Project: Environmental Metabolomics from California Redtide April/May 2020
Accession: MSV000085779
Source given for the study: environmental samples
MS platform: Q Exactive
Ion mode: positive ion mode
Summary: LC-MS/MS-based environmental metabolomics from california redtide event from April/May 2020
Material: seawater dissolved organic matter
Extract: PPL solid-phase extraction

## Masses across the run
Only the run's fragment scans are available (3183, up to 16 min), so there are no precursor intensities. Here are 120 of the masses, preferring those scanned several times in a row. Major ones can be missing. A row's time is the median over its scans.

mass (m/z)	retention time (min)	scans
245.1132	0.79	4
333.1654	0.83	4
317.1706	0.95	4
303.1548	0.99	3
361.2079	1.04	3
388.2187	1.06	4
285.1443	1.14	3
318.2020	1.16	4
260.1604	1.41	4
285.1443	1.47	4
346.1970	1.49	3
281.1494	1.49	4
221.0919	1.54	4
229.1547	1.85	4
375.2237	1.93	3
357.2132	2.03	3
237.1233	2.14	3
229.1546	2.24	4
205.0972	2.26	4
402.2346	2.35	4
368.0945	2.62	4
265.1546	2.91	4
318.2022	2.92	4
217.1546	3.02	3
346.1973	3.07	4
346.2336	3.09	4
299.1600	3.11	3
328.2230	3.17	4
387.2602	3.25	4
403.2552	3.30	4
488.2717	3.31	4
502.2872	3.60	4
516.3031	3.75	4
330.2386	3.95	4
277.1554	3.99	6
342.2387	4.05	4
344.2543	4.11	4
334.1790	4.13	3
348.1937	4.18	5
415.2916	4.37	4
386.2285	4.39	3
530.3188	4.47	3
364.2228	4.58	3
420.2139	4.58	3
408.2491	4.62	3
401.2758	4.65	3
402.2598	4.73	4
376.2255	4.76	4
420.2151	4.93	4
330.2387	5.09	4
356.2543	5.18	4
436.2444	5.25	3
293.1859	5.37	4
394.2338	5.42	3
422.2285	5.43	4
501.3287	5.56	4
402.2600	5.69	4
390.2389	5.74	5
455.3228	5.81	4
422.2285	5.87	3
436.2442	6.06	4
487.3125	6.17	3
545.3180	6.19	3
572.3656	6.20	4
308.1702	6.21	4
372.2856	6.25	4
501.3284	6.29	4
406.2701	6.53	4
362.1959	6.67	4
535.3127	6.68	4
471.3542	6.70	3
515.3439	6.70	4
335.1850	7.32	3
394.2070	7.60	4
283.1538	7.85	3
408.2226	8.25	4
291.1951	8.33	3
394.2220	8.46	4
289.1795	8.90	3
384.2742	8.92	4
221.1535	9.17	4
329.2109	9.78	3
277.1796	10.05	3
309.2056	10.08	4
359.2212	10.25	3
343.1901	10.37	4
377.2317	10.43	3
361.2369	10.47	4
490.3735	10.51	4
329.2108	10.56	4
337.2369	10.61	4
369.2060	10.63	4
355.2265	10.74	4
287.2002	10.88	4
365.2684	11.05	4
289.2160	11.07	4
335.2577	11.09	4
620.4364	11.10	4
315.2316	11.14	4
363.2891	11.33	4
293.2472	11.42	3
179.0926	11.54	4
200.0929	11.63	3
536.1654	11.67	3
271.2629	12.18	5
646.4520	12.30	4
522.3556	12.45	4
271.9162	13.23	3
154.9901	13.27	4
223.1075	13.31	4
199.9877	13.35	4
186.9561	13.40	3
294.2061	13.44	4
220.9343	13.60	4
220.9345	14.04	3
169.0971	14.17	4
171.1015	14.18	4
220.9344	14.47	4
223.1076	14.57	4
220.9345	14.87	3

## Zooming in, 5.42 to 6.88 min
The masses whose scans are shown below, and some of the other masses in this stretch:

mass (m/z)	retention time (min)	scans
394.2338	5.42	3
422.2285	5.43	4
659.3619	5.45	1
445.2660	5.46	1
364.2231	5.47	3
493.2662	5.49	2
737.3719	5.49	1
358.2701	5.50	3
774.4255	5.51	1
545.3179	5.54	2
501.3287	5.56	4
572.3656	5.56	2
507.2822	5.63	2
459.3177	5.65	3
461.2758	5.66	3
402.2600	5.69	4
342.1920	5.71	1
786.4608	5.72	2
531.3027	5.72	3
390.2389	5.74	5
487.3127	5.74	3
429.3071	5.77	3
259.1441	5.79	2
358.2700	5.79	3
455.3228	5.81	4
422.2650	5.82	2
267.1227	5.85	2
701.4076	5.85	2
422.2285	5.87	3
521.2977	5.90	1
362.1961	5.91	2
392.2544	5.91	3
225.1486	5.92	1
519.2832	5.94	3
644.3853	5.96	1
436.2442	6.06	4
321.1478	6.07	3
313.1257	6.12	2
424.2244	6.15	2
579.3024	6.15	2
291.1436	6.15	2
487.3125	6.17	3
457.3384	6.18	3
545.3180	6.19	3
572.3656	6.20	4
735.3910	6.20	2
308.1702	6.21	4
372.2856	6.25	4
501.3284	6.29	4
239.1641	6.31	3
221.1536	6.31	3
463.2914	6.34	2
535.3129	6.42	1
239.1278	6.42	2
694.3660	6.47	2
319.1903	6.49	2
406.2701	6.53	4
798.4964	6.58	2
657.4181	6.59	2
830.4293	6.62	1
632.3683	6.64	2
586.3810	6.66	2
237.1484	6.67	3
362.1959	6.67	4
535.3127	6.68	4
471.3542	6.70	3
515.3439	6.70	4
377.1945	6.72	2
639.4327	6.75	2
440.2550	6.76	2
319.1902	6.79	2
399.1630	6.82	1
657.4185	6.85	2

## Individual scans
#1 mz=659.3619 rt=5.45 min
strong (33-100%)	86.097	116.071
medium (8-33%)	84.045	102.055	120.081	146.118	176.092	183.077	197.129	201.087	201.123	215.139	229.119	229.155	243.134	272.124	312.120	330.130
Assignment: Fragments with one fitting formula: 146.118 C7H16NO2+, 120.081 C8H10N+, 116.071 C5H10NO2+, 102.055 C4H8NO2+, 86.097 C5H12N+, 84.045 C4H6NO+. Formula: undetermined. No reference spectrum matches.

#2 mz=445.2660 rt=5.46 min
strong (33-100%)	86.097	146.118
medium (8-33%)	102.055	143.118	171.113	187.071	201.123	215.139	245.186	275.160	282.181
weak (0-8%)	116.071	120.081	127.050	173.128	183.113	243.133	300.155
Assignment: Ion C20H37N4O7+, likely [M+H]+ of C20H36N4O7; structure open. Confidence 0.80.
Peaks: m/z 86.097 C5H12N+ | m/z 102.055 C4H8NO2+ | m/z 116.071 C5H10NO2+ | m/z 120.081 C8H10N+ | m/z 127.050 C5H7N2O2+ | m/z 143.118 C7H15N2O+ | m/z 146.118 C7H16NO2+ | m/z 171.113 C8H15N2O2+ | m/z 173.128 C8H17N2O2+ | m/z 183.113 C9H15N2O2+ | m/z 187.071 C7H11N2O4+ | m/z 201.123 C9H17N2O3+ | m/z 215.139 C10H19N2O3+ | m/z 245.186 C12H25N2O3+ | m/z 275.160 C12H23N2O5+ | m/z 282.181 C14H24N3O3+ | m/z 300.155 C13H22N3O5+

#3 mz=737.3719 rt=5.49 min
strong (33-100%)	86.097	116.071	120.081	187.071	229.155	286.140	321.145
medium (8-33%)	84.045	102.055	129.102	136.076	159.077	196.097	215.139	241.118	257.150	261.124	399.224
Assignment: Ion C34H53N6O12+, likely [M+H]+ of C34H52N6O12; structure open. This scan alone may not settle the call. Confidence 0.82.
Peaks: m/z 84.045 C4H6NO+ | m/z 86.097 C5H12N+ | m/z 102.055 C4H8NO2+ | m/z 116.071 C5H10NO2+ | m/z 120.081 C8H10N+ | m/z 129.102 C6H13N2O+ | m/z 136.076 C8H10NO+ | m/z 159.077 C6H11N2O3+ | m/z 187.071 C7H11N2O4+ | m/z 196.097 C10H14NO3+ | m/z 215.139 C10H19N2O3+ | m/z 229.155 C11H21N2O3+ | m/z 241.118 C11H17N2O4+ | m/z 257.150 C12H21N2O4+ | m/z 261.124 C14H17N2O3+ | m/z 286.140 C12H20N3O5+ | m/z 321.145 C16H21N2O5+

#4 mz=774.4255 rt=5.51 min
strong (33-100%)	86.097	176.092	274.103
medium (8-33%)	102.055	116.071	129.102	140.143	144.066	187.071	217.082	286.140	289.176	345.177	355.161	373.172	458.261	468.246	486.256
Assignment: Fragments with one fitting formula: 144.066 C6H10NO3+, 140.143 C9H18N+, 129.102 C6H13N2O+, 116.071 C5H10NO2+, 102.055 C4H8NO2+. Formula: undetermined. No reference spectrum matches.

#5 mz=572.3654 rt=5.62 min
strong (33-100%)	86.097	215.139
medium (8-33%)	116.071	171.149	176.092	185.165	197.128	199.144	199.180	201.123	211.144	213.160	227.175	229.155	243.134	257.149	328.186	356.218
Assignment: Ion C27H50N5O8+, likely [M+H]+ of C27H49N5O8; structure open. Confidence 0.88. Class: Carboxylic acids and derivatives. This scan alone may not settle the call.
Peaks: m/z 86.097 C5H12N+ | m/z 116.071 C5H10NO2+ | m/z 171.149 C9H19N2O+ | m/z 176.092 C7H14NO4+ | m/z 185.165 C10H21N2O+ | m/z 197.128 C10H17N2O2+ | m/z 199.144 C10H19N2O2+ | m/z 199.180 C11H23N2O+ | m/z 201.123 C9H17N2O3+ | m/z 211.144 C11H19N2O2+ | m/z 213.160 C11H21N2O2+ | m/z 215.139 C10H19N2O3+ | m/z 227.175 C12H23N2O2+ | m/z 229.155 C11H21N2O3+ | m/z 243.134 C11H19N2O4+ | m/z 257.149 C12H21N2O4+ | m/z 328.186 C15H26N3O5+ | m/z 356.218 C17H30N3O5+

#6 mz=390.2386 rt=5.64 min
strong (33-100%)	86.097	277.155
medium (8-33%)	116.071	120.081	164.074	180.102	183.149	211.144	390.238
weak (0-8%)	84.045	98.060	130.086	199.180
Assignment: Ion C21H32N3O4+, likely [M+H]+ of C21H31N3O4; structure open. This scan alone may not settle the call. Confidence 0.89.
Peaks: m/z 84.045 C4H6NO+ | m/z 86.097 C5H12N+ | m/z 98.060 C5H8NO+ | m/z 116.071 C5H10NO2+ | m/z 120.081 C8H10N+ | m/z 130.086 C6H12NO2+ | m/z 180.102 C10H14NO2+ | m/z 183.149 C10H19N2O+ | m/z 199.180 C11H23N2O+ | m/z 211.144 C11H19N2O2+ | m/z 277.155 C15H21N2O3+ | m/z 390.238 C21H32N3O4+ precursor

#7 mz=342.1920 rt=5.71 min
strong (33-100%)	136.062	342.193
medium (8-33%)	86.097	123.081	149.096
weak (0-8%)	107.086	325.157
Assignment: Formula candidates: C18H24N5O2+ 0.52. Top candidate: [M+H]+ of C18H23N5O2. Assuming C18H24N5O2+: fragments: 149.096 C10H13O+, 136.062 C5H6N5+, 123.081 C8H11O+, 107.086 C8H11+, 86.097 C5H12N+. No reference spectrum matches.

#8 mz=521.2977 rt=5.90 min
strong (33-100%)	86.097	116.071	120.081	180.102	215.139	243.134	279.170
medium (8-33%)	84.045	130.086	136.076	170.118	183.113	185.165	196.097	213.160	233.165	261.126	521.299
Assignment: Fragments with one fitting formula: 170.118 C9H16NO2+, 136.076 C8H10NO+, 130.086 C6H12NO2+, 120.081 C8H10N+, 116.071 C5H10NO2+, 86.097 C5H12N+, 84.045 C4H6NO+. Formula: undetermined. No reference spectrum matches.

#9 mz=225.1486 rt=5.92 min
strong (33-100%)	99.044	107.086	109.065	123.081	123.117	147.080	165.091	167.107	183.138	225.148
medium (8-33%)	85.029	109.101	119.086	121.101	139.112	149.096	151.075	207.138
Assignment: Composition C13H21O3+; not identified further. This scan alone may not settle the call. Confidence 0.98.
Peaks: m/z 85.029 C4H5O2+ | m/z 99.044 C5H7O2+ | m/z 107.086 C8H11+ | m/z 109.065 C7H9O+ | m/z 109.101 C8H13+ | m/z 119.086 C9H11+ | m/z 121.101 C9H13+ | m/z 123.081 C8H11O+ | m/z 123.117 C9H15+ | m/z 139.112 C9H15O+ (loss of C4H6O2) | m/z 147.080 C10H11O+ | m/z 149.096 C10H13O+ (loss of C3H8O2) | m/z 151.075 C9H11O2+ (loss of C4H10O) | m/z 165.091 C10H13O2+ (loss of C3H8O) | m/z 167.107 C10H15O2+ (loss of C3H6O) | m/z 183.138 C11H19O2+ (loss of C2H2O) | m/z 207.138 C13H19O2+ (loss of H2O) | m/z 225.148 C13H21O3+ precursor

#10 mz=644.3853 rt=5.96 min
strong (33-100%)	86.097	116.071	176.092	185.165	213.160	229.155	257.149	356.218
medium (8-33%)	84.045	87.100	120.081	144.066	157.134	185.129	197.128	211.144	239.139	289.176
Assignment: Fragments with one fitting formula: 157.134 C8H17N2O+, 144.066 C6H10NO3+, 120.081 C8H10N+, 116.071 C5H10NO2+, 86.097 C5H12N+. Formula: undetermined. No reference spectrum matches.

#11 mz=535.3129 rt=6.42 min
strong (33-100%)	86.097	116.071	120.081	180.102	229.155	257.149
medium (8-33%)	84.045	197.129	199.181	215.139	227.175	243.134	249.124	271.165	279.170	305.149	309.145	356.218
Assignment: Ion C27H43N4O7+, likely [M+H]+ of C27H42N4O7; structure open. Confidence 0.80.
Peaks: m/z 84.045 C4H6NO+ | m/z 86.097 C5H12N+ | m/z 116.071 C5H10NO2+ | m/z 120.081 C8H10N+ | m/z 180.102 C10H14NO2+ | m/z 197.129 C10H17N2O2+ | m/z 199.181 C11H23N2O+ | m/z 215.139 C10H19N2O3+ | m/z 227.175 C12H23N2O2+ | m/z 229.155 C11H21N2O3+ | m/z 243.134 C11H19N2O4+ | m/z 249.124 C13H17N2O3+ | m/z 257.149 C12H21N2O4+ | m/z 271.165 C13H23N2O4+ | m/z 279.170 C15H23N2O3+ | m/z 305.149 C16H21N2O4+ | m/z 309.145 C15H21N2O5+ | m/z 356.218 C17H30N3O5+

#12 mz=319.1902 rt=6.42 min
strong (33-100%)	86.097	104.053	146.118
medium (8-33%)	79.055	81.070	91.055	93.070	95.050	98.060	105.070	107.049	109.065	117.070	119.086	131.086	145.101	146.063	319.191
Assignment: Fragments with one fitting formula: 146.118 C7H16NO2+, 145.101 C11H13+, 131.086 C10H11+, 119.086 C9H11+, 117.070 C9H9+, 109.065 C7H9O+, 107.049 C7H7O+, 105.070 C8H9+, 98.060 C5H8NO+, 95.050 C6H7O+, 93.070 C7H9+, 91.055 C7H7+, 86.097 C5H12N+. Formula: undetermined. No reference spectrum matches.

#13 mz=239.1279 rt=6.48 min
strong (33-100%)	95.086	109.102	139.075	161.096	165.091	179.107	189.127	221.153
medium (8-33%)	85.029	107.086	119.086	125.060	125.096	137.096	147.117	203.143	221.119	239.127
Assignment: Composition C13H19O4+; not identified further. Confidence 1.00.
Peaks: m/z 85.029 C4H5O2+ | m/z 95.086 C7H11+ | m/z 107.086 C8H11+ | m/z 109.102 C8H13+ | m/z 119.086 C9H11+ | m/z 125.060 C7H9O2+ | m/z 125.096 C8H13O+ | m/z 137.096 C9H13O+ | m/z 139.075 C8H11O2+ | m/z 147.117 C11H15+ (loss of C2H4O4) | m/z 161.096 C11H13O+ (loss of C2H6O3) | m/z 165.091 C10H13O2+ (loss of C3H6O2) | m/z 179.107 C11H15O2+ (loss of C2H4O2) | m/z 239.127 C13H19O4+ precursor

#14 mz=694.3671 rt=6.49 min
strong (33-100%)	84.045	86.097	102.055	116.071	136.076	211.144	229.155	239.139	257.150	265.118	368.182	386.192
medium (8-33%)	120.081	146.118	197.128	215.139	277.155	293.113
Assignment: Ion C33H52N5O11+, likely [M+H]+ of C33H51N5O11; structure open. Confidence 0.82.
Peaks: m/z 84.045 C4H6NO+ | m/z 86.097 C5H12N+ | m/z 102.055 C4H8NO2+ | m/z 116.071 C5H10NO2+ | m/z 120.081 C8H10N+ | m/z 136.076 C8H10NO+ | m/z 146.118 C7H16NO2+ | m/z 197.128 C10H17N2O2+ | m/z 211.144 C11H19N2O2+ | m/z 215.139 C10H19N2O3+ | m/z 229.155 C11H21N2O3+ | m/z 239.139 C12H19N2O3+ | m/z 257.150 C12H21N2O4+ | m/z 265.118 C13H17N2O4+ | m/z 277.155 C15H21N2O3+ | m/z 293.113 C14H17N2O5+ | m/z 368.182 C17H26N3O6+ | m/z 386.192 C17H28N3O7+

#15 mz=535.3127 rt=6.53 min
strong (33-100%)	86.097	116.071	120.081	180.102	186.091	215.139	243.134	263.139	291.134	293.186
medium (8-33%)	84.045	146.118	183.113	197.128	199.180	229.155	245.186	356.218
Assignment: Ion C27H43N4O7+, likely [M+H]+ of C27H42N4O7; structure open. Confidence 0.82.
Peaks: m/z 84.045 C4H6NO+ | m/z 86.097 C5H12N+ | m/z 116.071 C5H10NO2+ | m/z 120.081 C8H10N+ | m/z 146.118 C7H16NO2+ | m/z 180.102 C10H14NO2+ | m/z 183.113 C9H15N2O2+ | m/z 186.091 C12H12NO+ | m/z 197.128 C10H17N2O2+ | m/z 199.180 C11H23N2O+ | m/z 215.139 C10H19N2O3+ | m/z 229.155 C11H21N2O3+ | m/z 243.134 C11H19N2O4+ | m/z 245.186 C12H25N2O3+ | m/z 263.139 C14H19N2O3+ | m/z 291.134 C15H19N2O4+ | m/z 293.186 C16H25N2O3+ | m/z 356.218 C17H30N3O5+

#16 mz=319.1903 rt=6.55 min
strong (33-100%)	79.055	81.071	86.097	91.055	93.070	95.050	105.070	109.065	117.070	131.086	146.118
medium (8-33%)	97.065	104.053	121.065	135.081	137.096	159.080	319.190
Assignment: Fragments with one fitting formula: 146.118 C7H16NO2+, 137.096 C9H13O+, 135.081 C9H11O+, 131.086 C10H11+, 121.065 C8H9O+, 117.070 C9H9+, 109.065 C7H9O+, 105.070 C8H9+, 97.065 C6H9O+, 95.050 C6H7O+, 93.070 C7H9+, 91.055 C7H7+, 86.097 C5H12N+. Formula: undetermined. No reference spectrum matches.

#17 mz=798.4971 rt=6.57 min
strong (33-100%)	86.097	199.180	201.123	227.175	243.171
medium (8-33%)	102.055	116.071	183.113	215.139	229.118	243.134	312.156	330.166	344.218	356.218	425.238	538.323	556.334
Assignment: Fragments with one fitting formula: 116.071 C5H10NO2+, 102.055 C4H8NO2+, 86.097 C5H12N+. Formula: undetermined. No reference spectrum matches.

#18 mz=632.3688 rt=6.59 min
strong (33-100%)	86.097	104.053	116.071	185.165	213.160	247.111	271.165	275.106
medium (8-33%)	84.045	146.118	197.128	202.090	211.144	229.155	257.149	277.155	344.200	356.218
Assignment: Ion C29H54N5O8S+, likely [M+H]+ of C29H53N5O8S; structure open. Confidence 0.88.
Peaks: m/z 84.045 C4H6NO+ | m/z 86.097 C5H12N+ | m/z 104.053 C4H10NS+ | m/z 116.071 C5H10NO2+ | m/z 146.118 C7H16NO2+ | m/z 185.165 C10H21N2O+ | m/z 197.128 C10H17N2O2+ | m/z 202.090 C9H16NO2S+ | m/z 211.144 C11H19N2O2+ | m/z 213.160 C11H21N2O2+ | m/z 229.155 C11H21N2O3+ | m/z 247.111 C10H19N2O3S+ | m/z 257.149 C12H21N2O4+ | m/z 271.165 C13H23N2O4+ | m/z 275.106 C11H19N2O4S+ | m/z 277.155 C15H21N2O3+ | m/z 344.200 C16H30N3O3S+ | m/z 356.218 C17H30N3O5+

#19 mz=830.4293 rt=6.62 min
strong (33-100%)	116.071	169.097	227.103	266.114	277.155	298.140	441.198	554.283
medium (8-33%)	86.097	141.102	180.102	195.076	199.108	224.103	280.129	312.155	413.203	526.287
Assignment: Fragments with one fitting formula: 169.097 C8H13N2O2+, 141.102 C7H13N2O+, 116.071 C5H10NO2+, 86.097 C5H12N+. Formula: undetermined. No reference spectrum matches.

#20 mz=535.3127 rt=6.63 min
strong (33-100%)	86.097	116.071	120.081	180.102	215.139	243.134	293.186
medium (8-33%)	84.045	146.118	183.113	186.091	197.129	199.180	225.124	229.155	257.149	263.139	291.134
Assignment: Ion C27H43N4O7+, likely [M+H]+ of C27H42N4O7; structure open. Confidence 0.82.
Peaks: m/z 84.045 C4H6NO+ | m/z 86.097 C5H12N+ | m/z 116.071 C5H10NO2+ | m/z 120.081 C8H10N+ | m/z 146.118 C7H16NO2+ | m/z 180.102 C10H14NO2+ | m/z 183.113 C9H15N2O2+ | m/z 186.091 C12H12NO+ | m/z 197.129 C10H17N2O2+ | m/z 199.180 C11H23N2O+ | m/z 215.139 C10H19N2O3+ | m/z 225.124 C11H17N2O3+ | m/z 229.155 C11H21N2O3+ | m/z 243.134 C11H19N2O4+ | m/z 257.149 C12H21N2O4+ | m/z 263.139 C14H19N2O3+ | m/z 291.134 C15H19N2O4+ | m/z 293.186 C16H25N2O3+

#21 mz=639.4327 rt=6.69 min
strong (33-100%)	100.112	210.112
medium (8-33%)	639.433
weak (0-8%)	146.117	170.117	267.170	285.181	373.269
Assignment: Ion C33H59N4O8+, likely [M+H]+ of C33H58N4O8; structure open. Confidence 0.84.
Peaks: m/z 100.112 C6H14N+ | m/z 146.117 C7H16NO2+ | m/z 170.117 C9H16NO2+ | m/z 210.112 C11H16NO3+ | m/z 267.170 C14H23N2O3+ | m/z 285.181 C14H25N2O4+ | m/z 373.269 C19H37N2O5+ | m/z 639.433 C33H59N4O8+ precursor
Possible structures for C33H58N4O8 [M+H]+ (probability): Sporidesmolide-I, CC(C)CC1N=C(O)C(C(C)C)N=C(O)C(C(C)C)OC(=O)C(CC(C)C)N(C)C(=O)C(C(C)C)N=C(O)C(C(C)C)OC1=O (9%) | CC(C)CC1NC(=O)C(C(C)C)NC(=O)CC(C)COC(=O)C(CC(C)C)N(C)C(=O)C(C(C)C)NC(=O)C(C(C)C)OC1=O (7%) | none of these (84%)

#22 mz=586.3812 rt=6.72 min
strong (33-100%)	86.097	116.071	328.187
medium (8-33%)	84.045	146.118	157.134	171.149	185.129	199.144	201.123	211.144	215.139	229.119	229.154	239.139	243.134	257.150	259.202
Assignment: Ion C28H52N5O8+, likely [M+H]+ of C28H51N5O8; structure open. Confidence 0.87. Class: Carboxylic acids and derivatives. This scan alone may not settle the call.
Peaks: m/z 84.045 C4H6NO+ | m/z 86.097 C5H12N+ | m/z 116.071 C5H10NO2+ | m/z 146.118 C7H16NO2+ | m/z 157.134 C8H17N2O+ | m/z 171.149 C9H19N2O+ | m/z 185.129 C9H17N2O2+ | m/z 199.144 C10H19N2O2+ | m/z 201.123 C9H17N2O3+ | m/z 211.144 C11H19N2O2+ | m/z 215.139 C10H19N2O3+ | m/z 229.119 C10H17N2O4+ | m/z 229.154 C11H21N2O3+ | m/z 239.139 C12H19N2O3+ | m/z 243.134 C11H19N2O4+ | m/z 257.150 C12H21N2O4+ | m/z 259.202 C13H27N2O3+ | m/z 328.187 C15H26N3O5+

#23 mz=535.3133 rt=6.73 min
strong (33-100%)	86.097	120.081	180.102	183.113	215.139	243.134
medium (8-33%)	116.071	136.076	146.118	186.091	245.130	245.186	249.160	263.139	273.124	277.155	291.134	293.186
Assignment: Ion C27H43N4O7+, likely [M+H]+ of C27H42N4O7; structure open. Confidence 0.82.
Peaks: m/z 86.097 C5H12N+ | m/z 116.071 C5H10NO2+ | m/z 120.081 C8H10N+ | m/z 136.076 C8H10NO+ | m/z 146.118 C7H16NO2+ | m/z 180.102 C10H14NO2+ | m/z 183.113 C9H15N2O2+ | m/z 186.091 C12H12NO+ | m/z 215.139 C10H19N2O3+ | m/z 243.134 C11H19N2O4+ | m/z 245.186 C12H25N2O3+ | m/z 249.160 C14H21N2O2+ | m/z 263.139 C14H19N2O3+ | m/z 273.124 C15H17N2O3+ | m/z 277.155 C15H21N2O3+ | m/z 291.134 C15H19N2O4+ | m/z 293.186 C16H25N2O3+

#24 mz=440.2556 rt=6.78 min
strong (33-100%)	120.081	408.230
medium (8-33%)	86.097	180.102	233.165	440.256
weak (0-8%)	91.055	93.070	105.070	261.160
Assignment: Losses from the precursor: CH4O to 408.230. Formula candidates: C23H39NO5P+ 0.60. Top candidate: [M+H]+ of C23H38NO5P. Assuming C23H39NO5P+: peaks explained: 408.230 C22H35NO4P+, 180.102 C10H14NO2+, 120.081 C8H10N+, 105.070 C8H9+, 93.070 C7H9+, 91.055 C7H7+, 86.097 C5H12N+. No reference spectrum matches.

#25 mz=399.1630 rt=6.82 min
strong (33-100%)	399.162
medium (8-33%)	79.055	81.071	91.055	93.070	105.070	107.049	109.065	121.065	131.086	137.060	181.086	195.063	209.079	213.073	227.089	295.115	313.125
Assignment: Fragments with one fitting formula: 131.086 C10H11+, 121.065 C8H9O+, 109.065 C7H9O+, 107.049 C7H7O+, 105.070 C8H9+, 93.070 C7H9+, 91.055 C7H7+. Formula: undetermined. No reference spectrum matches.

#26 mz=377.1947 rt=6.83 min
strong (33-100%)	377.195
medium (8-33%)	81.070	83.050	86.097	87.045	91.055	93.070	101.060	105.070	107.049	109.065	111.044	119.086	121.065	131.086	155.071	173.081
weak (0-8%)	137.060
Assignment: Fragments with one fitting formula: 173.081 C8H13O4+, 155.071 C8H11O3+, 131.086 C10H11+, 121.065 C8H9O+, 119.086 C9H11+, 111.044 C6H7O2+, 109.065 C7H9O+, 107.049 C7H7O+, 105.070 C8H9+, 101.060 C5H9O2+, 93.070 C7H9+, 91.055 C7H7+, 87.045 C4H7O2+, 86.097 C5H12N+, 83.050 C5H7O+, 81.070 C6H9+. Formula: undetermined. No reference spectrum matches.

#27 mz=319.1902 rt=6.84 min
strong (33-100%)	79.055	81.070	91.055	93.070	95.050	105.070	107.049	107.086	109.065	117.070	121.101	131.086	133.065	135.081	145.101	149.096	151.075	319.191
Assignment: Tentatively the lipid FA 18:6;O2 methyl ester (C19H26O4, [M+H]+). Confidence 0.51.
Peaks: m/z 79.055 C6H7+ | m/z 81.070 C6H9+ | m/z 91.055 C7H7+ | m/z 93.070 C7H9+ | m/z 95.050 C6H7O+ | m/z 105.070 C8H9+ | m/z 107.049 C7H7O+ | m/z 107.086 C8H11+ | m/z 109.065 C7H9O+ | m/z 117.070 C9H9+ | m/z 121.101 C9H13+ | m/z 131.086 C10H11+ | m/z 133.065 C9H9O+ | m/z 135.081 C9H11O+ | m/z 145.101 C11H13+ | m/z 149.096 C10H13O+ | m/z 151.075 C9H11O2+ | m/z 319.191 C19H27O4+ precursor

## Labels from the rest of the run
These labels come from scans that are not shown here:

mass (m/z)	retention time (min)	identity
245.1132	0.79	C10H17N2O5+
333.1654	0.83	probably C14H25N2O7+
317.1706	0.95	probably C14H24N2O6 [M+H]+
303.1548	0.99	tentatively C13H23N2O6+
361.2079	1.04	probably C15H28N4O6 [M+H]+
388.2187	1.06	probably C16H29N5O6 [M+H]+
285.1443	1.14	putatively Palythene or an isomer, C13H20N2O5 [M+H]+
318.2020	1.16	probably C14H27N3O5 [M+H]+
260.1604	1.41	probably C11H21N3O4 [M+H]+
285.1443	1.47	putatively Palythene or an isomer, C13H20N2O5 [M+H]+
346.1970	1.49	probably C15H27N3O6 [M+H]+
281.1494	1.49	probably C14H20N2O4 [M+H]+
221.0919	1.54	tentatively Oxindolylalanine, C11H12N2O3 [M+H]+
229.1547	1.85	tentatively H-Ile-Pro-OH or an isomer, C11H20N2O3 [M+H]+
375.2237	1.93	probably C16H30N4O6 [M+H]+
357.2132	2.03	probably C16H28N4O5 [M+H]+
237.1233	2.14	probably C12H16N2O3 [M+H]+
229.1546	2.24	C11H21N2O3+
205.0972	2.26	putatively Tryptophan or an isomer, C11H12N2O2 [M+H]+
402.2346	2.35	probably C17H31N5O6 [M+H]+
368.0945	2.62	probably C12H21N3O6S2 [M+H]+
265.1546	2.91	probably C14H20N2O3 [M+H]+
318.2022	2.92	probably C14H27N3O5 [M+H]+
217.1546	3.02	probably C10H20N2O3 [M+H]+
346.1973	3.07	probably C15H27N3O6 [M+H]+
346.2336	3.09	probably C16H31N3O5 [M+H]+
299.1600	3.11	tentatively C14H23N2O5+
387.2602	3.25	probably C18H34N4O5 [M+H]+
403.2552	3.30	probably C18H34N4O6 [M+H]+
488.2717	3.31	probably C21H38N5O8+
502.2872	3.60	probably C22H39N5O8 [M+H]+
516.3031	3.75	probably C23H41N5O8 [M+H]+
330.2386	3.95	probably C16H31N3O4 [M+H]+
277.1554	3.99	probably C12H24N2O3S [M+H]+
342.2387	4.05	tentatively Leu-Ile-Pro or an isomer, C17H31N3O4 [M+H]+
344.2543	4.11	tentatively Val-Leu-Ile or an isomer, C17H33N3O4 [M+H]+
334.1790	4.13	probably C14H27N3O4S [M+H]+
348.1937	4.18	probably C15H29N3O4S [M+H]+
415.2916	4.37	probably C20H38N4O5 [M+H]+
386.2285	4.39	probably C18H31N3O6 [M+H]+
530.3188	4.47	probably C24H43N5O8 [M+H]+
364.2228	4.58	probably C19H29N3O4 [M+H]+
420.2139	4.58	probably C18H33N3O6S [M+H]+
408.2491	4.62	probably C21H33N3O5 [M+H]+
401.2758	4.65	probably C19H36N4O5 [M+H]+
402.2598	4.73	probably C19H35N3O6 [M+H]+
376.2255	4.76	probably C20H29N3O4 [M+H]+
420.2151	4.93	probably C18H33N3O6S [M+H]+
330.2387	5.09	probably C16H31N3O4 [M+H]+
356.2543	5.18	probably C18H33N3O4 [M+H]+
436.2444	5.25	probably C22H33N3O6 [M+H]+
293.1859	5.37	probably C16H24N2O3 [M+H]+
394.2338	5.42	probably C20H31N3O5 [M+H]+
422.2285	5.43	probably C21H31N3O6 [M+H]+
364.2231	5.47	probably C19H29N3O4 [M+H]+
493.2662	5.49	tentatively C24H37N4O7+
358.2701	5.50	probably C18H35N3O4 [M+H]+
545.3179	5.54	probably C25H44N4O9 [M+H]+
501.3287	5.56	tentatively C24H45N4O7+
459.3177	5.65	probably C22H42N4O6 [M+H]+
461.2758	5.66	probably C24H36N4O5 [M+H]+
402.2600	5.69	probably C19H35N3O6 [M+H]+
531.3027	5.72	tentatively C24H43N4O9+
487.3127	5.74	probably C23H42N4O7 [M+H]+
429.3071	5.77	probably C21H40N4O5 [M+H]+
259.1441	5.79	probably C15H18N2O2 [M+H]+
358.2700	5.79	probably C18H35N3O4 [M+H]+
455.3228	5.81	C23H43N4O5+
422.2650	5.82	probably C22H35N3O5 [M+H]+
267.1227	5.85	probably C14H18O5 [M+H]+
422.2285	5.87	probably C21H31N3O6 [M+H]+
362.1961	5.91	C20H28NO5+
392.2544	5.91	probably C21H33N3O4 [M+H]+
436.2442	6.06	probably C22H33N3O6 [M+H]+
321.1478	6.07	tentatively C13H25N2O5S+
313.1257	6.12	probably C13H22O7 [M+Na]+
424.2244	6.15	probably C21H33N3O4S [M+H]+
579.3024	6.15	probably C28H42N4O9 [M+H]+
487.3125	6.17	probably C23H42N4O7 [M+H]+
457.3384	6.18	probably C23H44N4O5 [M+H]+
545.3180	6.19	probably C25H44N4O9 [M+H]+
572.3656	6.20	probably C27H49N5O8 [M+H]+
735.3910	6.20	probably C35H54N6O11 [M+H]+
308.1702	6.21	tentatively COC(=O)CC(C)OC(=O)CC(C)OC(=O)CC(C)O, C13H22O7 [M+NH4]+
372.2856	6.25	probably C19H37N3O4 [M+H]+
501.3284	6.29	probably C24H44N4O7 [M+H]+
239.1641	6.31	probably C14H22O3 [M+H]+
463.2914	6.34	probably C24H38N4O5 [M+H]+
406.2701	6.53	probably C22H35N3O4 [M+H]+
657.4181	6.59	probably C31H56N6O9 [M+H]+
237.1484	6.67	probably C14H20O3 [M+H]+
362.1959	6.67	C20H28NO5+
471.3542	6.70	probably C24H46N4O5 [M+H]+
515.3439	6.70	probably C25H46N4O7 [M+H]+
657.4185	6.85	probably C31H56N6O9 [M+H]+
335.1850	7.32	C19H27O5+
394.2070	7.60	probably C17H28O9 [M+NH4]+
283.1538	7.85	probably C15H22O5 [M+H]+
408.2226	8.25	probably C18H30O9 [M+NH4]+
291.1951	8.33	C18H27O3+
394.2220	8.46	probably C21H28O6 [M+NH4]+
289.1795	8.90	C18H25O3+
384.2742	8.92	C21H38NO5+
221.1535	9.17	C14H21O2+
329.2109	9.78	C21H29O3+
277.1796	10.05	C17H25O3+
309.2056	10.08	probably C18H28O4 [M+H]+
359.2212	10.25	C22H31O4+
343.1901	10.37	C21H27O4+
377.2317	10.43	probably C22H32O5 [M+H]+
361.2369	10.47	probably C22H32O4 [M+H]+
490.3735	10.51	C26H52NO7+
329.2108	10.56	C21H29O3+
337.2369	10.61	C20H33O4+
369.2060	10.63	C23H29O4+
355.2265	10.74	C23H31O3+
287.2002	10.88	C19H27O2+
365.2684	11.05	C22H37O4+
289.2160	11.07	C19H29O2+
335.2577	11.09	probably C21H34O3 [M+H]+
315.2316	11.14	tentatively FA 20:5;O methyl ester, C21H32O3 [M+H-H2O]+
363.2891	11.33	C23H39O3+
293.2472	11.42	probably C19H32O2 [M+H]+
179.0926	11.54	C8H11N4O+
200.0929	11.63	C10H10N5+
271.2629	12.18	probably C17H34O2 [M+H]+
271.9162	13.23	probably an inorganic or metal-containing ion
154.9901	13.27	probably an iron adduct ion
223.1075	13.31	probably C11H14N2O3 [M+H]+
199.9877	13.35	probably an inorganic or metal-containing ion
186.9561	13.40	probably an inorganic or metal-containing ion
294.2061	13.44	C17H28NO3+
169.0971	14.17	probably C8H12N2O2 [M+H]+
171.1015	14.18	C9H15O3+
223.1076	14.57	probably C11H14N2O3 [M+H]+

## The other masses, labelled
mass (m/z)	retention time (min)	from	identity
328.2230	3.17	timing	probably [M+H-H2O]+ of the molecule that gives 346.2336 (C16H31N3O5)
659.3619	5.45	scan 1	unknown
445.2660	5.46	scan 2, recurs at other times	probably C20H36N4O7 [M+H]+ (perhaps background, or a peak's tail)
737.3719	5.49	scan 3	probably C34H52N6O12 [M+H]+
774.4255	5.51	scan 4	unknown
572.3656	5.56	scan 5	probably C27H49N5O8 [M+H]+
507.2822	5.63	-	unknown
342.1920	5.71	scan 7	unknown
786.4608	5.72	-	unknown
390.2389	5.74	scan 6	probably C21H31N3O4 [M+H]+
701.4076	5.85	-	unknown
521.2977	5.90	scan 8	unknown
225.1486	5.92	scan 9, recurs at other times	probably C13H21O3+ (perhaps background, or a peak's tail)
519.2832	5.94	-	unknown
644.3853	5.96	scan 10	unknown
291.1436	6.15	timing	probably [M+H]+ of the molecule that gives 308.1702 (tentatively COC(=O)CC(C)OC(=O)CC(C)OC(=O)CC(C)O)
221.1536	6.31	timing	probably [M+H-H2O]+ of the molecule that gives 239.1641 (C14H22O3)
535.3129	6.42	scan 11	probably C27H42N4O7 [M+H]+
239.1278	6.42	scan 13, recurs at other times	C13H19O4+ (perhaps background, or a peak's tail)
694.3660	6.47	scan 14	probably C33H51N5O11 [M+H]+
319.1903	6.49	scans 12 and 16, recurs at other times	unknown (perhaps background, or a peak's tail)
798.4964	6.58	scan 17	unknown
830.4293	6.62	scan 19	unknown
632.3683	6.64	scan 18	probably C29H53N5O8S [M+H]+
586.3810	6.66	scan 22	probably C28H51N5O8 [M+H]+
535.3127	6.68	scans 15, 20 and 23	probably C27H42N4O7 [M+H]+
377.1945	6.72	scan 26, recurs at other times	unknown (perhaps background, or a peak's tail)
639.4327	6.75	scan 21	probably C33H58N4O8 [M+H]+
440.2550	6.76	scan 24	unknown
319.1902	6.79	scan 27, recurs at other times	tentatively FA 18:6;O2 methyl ester, C19H26O4 [M+H]+ (perhaps background, or a peak's tail)
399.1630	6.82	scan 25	unknown
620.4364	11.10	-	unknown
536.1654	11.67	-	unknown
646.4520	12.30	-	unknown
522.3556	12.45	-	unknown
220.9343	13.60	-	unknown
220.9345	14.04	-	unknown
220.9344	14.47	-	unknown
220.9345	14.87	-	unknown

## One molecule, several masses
- At 3.09 min, 2 masses probably come from one molecule, C16H31N3O5: 346.2336 [M+H]+ and 328.2230 [M+H-H2O]+.
- At 6.21 min, 2 masses probably come from one molecule, tentatively COC(=O)CC(C)OC(=O)CC(C)OC(=O)CC(C)O (C13H22O7): 308.1702 [M+NH4]+ and 291.1436 [M+H]+.
- At 6.31 min, 2 masses probably come from one molecule, C14H22O3: 239.1641 [M+H]+ and 221.1536 [M+H-H2O]+.